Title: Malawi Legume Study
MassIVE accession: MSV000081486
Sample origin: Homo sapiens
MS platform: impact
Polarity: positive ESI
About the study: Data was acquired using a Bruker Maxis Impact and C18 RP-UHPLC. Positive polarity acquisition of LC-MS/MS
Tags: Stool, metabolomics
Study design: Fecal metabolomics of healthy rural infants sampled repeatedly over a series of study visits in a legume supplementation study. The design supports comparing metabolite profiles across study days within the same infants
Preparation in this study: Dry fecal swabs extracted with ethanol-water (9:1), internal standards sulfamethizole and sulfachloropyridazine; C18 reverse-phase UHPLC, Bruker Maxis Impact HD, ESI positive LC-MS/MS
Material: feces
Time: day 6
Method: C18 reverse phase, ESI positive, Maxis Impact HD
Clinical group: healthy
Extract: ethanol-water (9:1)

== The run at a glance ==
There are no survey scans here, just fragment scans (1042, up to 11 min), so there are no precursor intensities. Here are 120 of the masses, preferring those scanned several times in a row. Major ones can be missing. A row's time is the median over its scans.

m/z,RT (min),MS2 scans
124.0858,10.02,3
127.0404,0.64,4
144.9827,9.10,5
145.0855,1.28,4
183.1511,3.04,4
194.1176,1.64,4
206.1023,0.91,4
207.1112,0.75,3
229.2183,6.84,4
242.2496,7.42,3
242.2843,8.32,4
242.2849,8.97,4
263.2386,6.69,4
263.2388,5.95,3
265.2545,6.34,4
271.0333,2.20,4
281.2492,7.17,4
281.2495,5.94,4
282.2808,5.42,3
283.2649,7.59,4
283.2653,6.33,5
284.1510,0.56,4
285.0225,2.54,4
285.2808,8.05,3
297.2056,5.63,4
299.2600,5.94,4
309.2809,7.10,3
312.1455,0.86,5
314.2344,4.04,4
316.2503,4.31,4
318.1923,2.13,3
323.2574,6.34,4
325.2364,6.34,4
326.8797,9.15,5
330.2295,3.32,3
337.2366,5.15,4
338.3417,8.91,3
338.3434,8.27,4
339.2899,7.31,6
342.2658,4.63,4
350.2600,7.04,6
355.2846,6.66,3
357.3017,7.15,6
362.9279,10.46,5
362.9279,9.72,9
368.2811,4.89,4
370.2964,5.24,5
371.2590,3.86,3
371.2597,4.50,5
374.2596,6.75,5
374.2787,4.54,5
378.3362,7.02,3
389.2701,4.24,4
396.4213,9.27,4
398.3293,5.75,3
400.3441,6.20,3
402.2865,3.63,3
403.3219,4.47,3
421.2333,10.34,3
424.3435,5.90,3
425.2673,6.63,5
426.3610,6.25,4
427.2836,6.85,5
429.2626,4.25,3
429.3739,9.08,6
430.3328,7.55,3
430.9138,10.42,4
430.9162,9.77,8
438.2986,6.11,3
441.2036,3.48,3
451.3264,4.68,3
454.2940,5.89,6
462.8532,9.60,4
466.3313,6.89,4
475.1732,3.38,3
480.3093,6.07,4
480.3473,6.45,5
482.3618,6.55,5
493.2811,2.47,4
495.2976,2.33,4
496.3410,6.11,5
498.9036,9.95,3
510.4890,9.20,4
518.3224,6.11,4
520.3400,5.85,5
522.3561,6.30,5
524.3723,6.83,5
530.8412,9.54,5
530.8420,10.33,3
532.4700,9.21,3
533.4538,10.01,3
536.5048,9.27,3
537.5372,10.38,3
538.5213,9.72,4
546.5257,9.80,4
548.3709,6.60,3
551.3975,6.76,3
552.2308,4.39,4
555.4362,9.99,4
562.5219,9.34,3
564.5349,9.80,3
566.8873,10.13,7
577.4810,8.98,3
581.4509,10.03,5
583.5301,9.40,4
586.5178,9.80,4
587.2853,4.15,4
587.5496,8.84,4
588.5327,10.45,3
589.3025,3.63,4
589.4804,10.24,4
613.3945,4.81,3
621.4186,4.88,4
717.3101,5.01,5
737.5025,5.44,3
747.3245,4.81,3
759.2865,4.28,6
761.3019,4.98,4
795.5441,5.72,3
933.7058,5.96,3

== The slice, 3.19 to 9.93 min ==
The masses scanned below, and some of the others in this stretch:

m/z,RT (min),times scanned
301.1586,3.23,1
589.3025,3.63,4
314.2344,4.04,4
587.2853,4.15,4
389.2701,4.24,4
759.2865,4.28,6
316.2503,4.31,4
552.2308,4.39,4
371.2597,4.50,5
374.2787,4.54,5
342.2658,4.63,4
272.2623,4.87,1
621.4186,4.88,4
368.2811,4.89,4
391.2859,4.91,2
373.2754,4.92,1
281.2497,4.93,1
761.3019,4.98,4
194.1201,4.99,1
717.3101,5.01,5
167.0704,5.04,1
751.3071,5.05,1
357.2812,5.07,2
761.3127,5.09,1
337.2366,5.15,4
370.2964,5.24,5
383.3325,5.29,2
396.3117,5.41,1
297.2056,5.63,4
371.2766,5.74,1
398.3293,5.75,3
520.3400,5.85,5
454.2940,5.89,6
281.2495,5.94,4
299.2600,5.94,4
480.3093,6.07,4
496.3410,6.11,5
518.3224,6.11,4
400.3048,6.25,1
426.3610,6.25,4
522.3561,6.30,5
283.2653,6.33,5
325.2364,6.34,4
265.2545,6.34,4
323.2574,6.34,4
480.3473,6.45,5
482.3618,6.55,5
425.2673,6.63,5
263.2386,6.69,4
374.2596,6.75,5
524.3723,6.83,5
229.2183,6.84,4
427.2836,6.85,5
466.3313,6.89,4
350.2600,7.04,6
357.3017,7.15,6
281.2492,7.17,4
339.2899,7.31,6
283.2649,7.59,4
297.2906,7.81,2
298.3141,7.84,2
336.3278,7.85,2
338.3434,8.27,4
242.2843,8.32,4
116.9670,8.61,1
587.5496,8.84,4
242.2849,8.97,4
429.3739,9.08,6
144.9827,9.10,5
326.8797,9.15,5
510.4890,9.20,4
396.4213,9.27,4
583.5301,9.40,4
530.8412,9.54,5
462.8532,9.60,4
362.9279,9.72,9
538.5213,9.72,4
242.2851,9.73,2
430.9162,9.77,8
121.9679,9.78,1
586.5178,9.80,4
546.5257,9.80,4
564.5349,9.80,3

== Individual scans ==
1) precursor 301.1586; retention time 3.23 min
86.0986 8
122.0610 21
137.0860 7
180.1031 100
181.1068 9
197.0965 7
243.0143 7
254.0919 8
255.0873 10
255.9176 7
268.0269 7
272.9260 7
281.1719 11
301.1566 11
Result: C17H21N2O3+; most likely C17H20N2O3 as [M+H]+. No structure assigned. This scan alone may not settle the call.
Assigned peaks: 197.0965 = C14H13O+; 180.1031 = C10H14NO2+; 122.0610 = C7H8NO+; 86.0986 = C5H12N+

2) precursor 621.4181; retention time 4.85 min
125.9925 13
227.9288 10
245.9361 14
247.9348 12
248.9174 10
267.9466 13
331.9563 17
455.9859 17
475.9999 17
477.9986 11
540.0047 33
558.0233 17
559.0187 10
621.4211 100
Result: The ion is C30H62NaO11+. This ion alone may not settle the call. Some main peaks are unassigned, so the spectrum may be mixed.

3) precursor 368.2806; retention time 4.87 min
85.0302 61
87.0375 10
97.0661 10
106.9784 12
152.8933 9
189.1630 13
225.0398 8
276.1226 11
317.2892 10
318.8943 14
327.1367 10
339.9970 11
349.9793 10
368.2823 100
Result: Best ion formula, uncertain: C21H38NO4+.

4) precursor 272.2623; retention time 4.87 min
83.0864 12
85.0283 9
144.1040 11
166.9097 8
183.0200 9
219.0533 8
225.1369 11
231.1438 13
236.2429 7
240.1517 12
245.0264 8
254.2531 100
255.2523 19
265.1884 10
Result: The ion is C16H34NO2+. This scan alone may not settle the call.

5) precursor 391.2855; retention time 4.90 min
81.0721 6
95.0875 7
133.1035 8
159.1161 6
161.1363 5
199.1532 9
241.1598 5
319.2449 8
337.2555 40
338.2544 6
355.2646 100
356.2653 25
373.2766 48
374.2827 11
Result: Likely cholic acid, CC(CCC(=O)O)C1CCC2C3C(O)CC4CC(O)CCC4(C)C3CC(O)C12C or a close isomer (C24H40O5, [M+H-H2O]+). Class: Steroids and steroid derivatives.
Assigned peaks: 373.2766 = C24H37O3+ (loss of H2O); 355.2646 = C24H35O2+ (loss of 2 H2O); 337.2555 = C24H33O+ (loss of 3 H2O); 319.2449 = C24H31+; 133.1035 = C10H13+; 95.0875 = C7H11+; 81.0721 = C6H9+

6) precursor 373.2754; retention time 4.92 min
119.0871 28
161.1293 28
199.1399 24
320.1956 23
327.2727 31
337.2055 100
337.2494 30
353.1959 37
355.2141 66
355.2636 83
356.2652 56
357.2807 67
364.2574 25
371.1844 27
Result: Best ion formula, uncertain: C24H37O3+.

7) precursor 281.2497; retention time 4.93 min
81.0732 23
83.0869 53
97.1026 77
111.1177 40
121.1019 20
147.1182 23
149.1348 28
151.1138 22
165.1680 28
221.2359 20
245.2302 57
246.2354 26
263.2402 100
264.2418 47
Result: A weak lead: FA 18:2, C18H32O2, [M+H]+.
Assigned peaks: 263.2402 = C18H31O+ (loss of H2O); 245.2302 = C18H29+ (loss of 2 H2O); 151.1138 = C10H15O+; 149.1348 = C11H17+; 147.1182 = C11H15+; 121.1019 = C9H13+; 111.1177 = C8H15+; 97.1026 = C7H13+; 83.0869 = C6H11+

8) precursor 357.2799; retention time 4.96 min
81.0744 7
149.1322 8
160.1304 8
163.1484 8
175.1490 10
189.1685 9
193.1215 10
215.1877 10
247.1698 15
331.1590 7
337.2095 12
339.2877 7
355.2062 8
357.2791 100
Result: The ion is C24H37O2+. This scan alone may not settle the call.

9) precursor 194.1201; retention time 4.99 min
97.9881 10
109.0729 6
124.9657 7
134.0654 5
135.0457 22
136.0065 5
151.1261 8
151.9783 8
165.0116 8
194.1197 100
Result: The ion is C11H16NO2+. This scan alone may not settle the call.

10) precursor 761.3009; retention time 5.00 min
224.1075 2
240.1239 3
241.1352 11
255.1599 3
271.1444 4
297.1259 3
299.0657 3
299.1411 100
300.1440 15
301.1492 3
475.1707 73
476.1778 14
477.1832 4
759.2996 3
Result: Best ion formula, uncertain: C39H45N4O12+. This scan alone may not settle the call.
Chance of each structure for C39H44N4O12 [M+H]+: Bilirubin glucuronide, C=CC1=C(C)C(=Cc2[nH]c(Cc3[nH]c(C=C4NC(=O)C(C)=C4C=C)c(C)c3CCC(=O)O)c(CCC(=O)OC3OC(C(=O)O)C(O)C(O)C3O)c2C)NC1=O: 0.17; mono(glucosyluronic acid)bilirubin, C=CC1=C(C)C(=Cc2[nH]c(Cc3[nH]c(C=C4NC(=O)C(C)=C4C=C)c(C)c3CCC(=O)OC3OC(C(=O)O)C(O)C(O)C3O)c(CCC(=O)O)c2C)NC1=O: 0.10; C=CC1=C(C)C(=Cc2[nH]c(Cc3[nH]c(C=C4NC(=O)C(C)=C4C=C)c(C)c3CCC(=O)O)c(CCC(=O)OC3C(O)OC(C(=O)O)C(O)C3O)c2C)NC1=O: 0.05; other: 0.68
Assigned peaks: 299.1411 = C17H19N2O3+; 241.1352 = C15H17N2O+

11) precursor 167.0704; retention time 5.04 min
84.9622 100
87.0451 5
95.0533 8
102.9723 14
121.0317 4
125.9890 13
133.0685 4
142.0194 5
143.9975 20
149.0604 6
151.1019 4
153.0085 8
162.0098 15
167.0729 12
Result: Best ion formula, uncertain: C9H11O3+. Some main peaks are unassigned, so the spectrum may be mixed.

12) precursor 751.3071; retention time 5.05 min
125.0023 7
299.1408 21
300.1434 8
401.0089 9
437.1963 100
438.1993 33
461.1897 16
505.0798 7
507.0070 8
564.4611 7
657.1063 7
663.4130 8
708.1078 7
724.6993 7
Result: Formula candidates: C40H51N2O8S2+ 0.12. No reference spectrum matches.

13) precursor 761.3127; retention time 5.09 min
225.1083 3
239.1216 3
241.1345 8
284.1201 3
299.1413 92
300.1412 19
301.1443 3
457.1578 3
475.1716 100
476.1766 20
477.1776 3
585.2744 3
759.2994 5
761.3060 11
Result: Best ion formula, uncertain: C39H45N4O12+.
Assigned peaks: 299.1413 = C17H19N2O3+; 241.1345 = C15H17N2O+

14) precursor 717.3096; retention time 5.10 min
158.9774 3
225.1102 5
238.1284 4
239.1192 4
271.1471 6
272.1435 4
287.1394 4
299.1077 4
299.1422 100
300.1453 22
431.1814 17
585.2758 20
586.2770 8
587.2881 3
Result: Best ion formula, uncertain: C38H45N4O10+. This scan alone may not settle the call.
Chance of each structure for C38H44N4O10 [M+H]+: C=CC1=C(C)C(=Cc2[nH]c(Cc3[nH]c(C=C4NC(=O)C(C)=C4C=C)c(C)c3CCC(=O)O)c(CCC(=O)OC3OCC(O)C(O)C3O)c2C)NC1=O: 0.25; other: 0.75
Assigned peaks: 585.2758 = C33H37N4O6+; 299.1422 = C17H19N2O3+; 271.1471 = C16H19N2O2+; 225.1102 = C7H17N2O6+

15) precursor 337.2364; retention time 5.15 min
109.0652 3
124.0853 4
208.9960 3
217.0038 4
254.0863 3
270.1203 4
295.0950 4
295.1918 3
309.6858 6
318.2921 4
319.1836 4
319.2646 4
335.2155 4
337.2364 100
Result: Best ion formula, uncertain: C20H33O4+. This scan alone may not settle the call.

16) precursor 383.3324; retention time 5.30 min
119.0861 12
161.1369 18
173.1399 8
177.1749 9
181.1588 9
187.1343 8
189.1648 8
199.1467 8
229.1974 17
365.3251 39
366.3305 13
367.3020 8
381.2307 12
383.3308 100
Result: Best ion formula, uncertain: C27H43O+.

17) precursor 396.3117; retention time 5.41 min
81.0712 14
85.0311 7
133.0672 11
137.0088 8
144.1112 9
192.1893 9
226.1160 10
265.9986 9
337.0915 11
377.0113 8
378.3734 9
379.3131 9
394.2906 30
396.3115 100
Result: Best ion formula, uncertain: C23H42NO4+. This scan alone may not settle the call.

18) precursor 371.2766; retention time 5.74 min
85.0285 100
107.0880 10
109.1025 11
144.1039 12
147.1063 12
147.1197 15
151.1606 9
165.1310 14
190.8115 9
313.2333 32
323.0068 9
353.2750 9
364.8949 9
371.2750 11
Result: Small ions: 109.1025 C8H13+, 107.0880 C8H11+. No confident formula. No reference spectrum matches.

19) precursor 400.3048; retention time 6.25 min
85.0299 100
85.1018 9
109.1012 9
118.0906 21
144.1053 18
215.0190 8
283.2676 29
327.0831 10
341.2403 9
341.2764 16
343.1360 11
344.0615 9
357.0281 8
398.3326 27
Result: Small ions: 85.1018 C6H13+, 85.0299 C4H5O2+. Formula candidates: C22H42NO5+ 0.13. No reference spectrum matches.

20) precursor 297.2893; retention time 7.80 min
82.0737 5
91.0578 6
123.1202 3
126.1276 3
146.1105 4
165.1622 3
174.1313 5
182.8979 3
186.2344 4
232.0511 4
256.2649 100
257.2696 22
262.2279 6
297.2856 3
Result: The ion is C18H37N2O+. This scan alone may not settle the call.
Assigned peaks: 256.2649 = C16H34NO+ (loss of C2H3N)

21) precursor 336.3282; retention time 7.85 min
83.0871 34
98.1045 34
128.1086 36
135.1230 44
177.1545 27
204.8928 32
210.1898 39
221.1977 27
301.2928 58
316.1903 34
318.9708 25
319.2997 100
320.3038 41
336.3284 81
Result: Best ion formula, uncertain: C22H42NO+. Some main peaks are unassigned, so the spectrum may be mixed.

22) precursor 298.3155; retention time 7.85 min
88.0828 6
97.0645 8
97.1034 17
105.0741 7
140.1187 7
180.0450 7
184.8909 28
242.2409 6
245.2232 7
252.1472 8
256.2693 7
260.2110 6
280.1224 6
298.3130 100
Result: Losses from the precursor: C3H6 to 256.2693. Small ions: 97.1034 C7H13+. No confident formula. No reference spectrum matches.

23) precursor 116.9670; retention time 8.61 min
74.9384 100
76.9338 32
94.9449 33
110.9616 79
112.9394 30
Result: Reads as inorganic or metal-containing ion. This scan alone may not settle the call.

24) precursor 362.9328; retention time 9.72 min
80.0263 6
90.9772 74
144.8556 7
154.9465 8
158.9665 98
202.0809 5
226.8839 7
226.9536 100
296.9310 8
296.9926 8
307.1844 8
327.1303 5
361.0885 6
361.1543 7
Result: Reads as salt cluster ion (C2H9O10SNa6+).

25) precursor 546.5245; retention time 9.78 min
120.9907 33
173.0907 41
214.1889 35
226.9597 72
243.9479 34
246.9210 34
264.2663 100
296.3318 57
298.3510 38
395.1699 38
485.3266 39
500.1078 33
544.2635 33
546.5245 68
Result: Best ion formula, uncertain: C36H68NO2+. This scan alone may not settle the call. Some main peaks are unassigned, so the spectrum may be mixed.

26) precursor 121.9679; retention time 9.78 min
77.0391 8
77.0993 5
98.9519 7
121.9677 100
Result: Reads as inorganic or metal-containing ion. This scan alone may not settle the call.

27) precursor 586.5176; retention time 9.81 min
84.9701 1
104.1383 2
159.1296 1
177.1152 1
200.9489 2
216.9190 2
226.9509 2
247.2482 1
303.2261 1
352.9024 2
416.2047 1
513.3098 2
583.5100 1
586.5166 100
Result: The ion is C36H69NNaO3+. This ion alone may not settle the call.

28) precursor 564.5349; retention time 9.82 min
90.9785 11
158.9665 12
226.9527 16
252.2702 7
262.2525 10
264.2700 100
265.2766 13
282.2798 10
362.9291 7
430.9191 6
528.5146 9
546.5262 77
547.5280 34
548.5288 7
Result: The fragments point to ceramide: Cer 18:1;O2/18:1, C36H69NO3, [M+H]+.
Assigned peaks: 546.5262 = C36H68NO2+ (loss of H2O); 528.5146 = C36H66NO+ (loss of 2 H2O); 282.2798 = C18H36NO+; 264.2700 = C18H34N+; 262.2525 = C18H32N+; 252.2702 = C17H34N+

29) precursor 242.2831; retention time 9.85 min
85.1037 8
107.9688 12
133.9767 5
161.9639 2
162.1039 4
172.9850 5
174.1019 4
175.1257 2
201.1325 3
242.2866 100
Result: The ion is C16H36N+. This scan alone may not settle the call.

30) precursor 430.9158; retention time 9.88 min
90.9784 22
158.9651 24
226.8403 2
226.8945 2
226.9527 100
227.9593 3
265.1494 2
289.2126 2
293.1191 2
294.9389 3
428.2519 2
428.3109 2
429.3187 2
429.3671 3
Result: Reads as salt cluster ion.

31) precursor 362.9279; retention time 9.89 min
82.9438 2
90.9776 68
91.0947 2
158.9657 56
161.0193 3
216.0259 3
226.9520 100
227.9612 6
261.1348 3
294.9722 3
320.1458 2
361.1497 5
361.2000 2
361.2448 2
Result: Reads as salt cluster ion.

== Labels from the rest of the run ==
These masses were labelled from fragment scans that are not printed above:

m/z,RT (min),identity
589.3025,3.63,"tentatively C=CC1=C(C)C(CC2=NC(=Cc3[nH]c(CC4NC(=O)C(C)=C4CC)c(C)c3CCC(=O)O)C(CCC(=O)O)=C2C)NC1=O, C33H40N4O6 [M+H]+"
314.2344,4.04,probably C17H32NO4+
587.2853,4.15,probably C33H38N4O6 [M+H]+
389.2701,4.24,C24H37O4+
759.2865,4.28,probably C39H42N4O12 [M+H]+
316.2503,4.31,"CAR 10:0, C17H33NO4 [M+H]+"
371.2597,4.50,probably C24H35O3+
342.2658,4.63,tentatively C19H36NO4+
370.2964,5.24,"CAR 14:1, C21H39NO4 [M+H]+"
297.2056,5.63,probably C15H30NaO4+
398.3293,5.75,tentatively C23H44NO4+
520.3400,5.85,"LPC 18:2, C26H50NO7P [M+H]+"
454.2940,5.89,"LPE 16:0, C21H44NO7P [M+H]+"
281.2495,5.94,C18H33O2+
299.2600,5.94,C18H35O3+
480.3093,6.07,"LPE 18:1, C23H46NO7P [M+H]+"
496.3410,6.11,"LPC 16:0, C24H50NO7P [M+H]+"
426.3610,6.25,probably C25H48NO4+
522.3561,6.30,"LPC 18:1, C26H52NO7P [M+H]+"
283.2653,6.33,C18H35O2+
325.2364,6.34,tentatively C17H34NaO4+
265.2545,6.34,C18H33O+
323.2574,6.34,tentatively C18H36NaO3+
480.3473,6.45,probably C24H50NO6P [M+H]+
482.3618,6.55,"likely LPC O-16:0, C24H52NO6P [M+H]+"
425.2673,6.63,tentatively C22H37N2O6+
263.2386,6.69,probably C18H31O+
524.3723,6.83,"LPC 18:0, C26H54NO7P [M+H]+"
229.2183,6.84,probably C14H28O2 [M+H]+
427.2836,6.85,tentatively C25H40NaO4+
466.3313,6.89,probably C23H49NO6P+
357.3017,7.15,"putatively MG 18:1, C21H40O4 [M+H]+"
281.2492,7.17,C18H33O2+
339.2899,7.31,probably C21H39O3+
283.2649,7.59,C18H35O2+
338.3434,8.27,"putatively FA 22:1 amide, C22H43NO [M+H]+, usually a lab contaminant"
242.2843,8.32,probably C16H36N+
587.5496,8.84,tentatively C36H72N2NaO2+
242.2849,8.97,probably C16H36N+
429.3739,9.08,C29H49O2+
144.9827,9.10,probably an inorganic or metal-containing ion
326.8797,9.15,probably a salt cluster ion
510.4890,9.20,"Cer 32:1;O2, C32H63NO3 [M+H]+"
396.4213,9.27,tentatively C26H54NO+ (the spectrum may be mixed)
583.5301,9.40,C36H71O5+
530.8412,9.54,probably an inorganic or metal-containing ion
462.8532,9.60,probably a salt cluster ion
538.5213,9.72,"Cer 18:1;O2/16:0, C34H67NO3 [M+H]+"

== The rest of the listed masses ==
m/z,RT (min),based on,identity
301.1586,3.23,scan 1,probably C17H20N2O3 [M+H]+
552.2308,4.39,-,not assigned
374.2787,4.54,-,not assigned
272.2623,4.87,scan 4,probably C16H34NO2+
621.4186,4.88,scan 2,probably C30H62NaO11+ (the spectrum may be mixed)
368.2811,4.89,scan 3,tentatively C21H38NO4+
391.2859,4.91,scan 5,"likely cholic acid or an isomer, C24H40O5 [M+H-H2O]+"
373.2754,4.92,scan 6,tentatively C24H37O3+
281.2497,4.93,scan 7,"tentatively FA 18:2, C18H32O2 [M+H]+"
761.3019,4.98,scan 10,tentatively C39H45N4O12+
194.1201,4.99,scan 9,probably C11H16NO2+
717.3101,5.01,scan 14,tentatively C38H45N4O10+
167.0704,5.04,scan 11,tentatively C9H11O3+ (the spectrum may be mixed)
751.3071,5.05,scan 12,not assigned
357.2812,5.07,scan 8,probably C24H37O2+
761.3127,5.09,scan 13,tentatively C39H45N4O12+
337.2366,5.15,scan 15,tentatively C20H33O4+
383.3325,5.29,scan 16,tentatively C27H43O+
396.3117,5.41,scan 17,tentatively C23H42NO4+
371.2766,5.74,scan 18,not assigned
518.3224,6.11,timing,probably [M+Na]+ of the molecule that gives 496.3410 (LPC 16:0)
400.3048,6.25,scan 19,not assigned
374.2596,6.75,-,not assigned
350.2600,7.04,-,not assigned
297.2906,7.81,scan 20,probably C18H37N2O+
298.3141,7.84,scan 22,not assigned
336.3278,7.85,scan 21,tentatively C22H42NO+ (the spectrum may be mixed)
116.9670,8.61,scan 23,probably an inorganic or metal-containing ion
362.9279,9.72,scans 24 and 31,probably a salt cluster ion
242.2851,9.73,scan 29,probably C16H36N+
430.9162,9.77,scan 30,probably a salt cluster ion
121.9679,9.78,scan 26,probably an inorganic or metal-containing ion
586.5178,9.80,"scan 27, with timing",probably [M+Na]+ of the molecule that gives 564.5349 (Cer 18:1;O2/18:1)
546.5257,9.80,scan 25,tentatively C36H68NO2+ (the spectrum may be mixed)
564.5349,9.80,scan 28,"Cer 18:1;O2/18:1, C36H69NO3 [M+H]+"

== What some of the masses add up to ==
- At 6.11 min, 2 masses probably come from one molecule, LPC 16:0 (C24H50NO7P): 496.3410 [M+H]+ and 518.3224 [M+Na]+.
- At 9.80 min, 2 masses probably come from one molecule, Cer 18:1;O2/18:1 (C36H69NO3): 564.5349 [M+H]+ and 586.5178 [M+Na]+.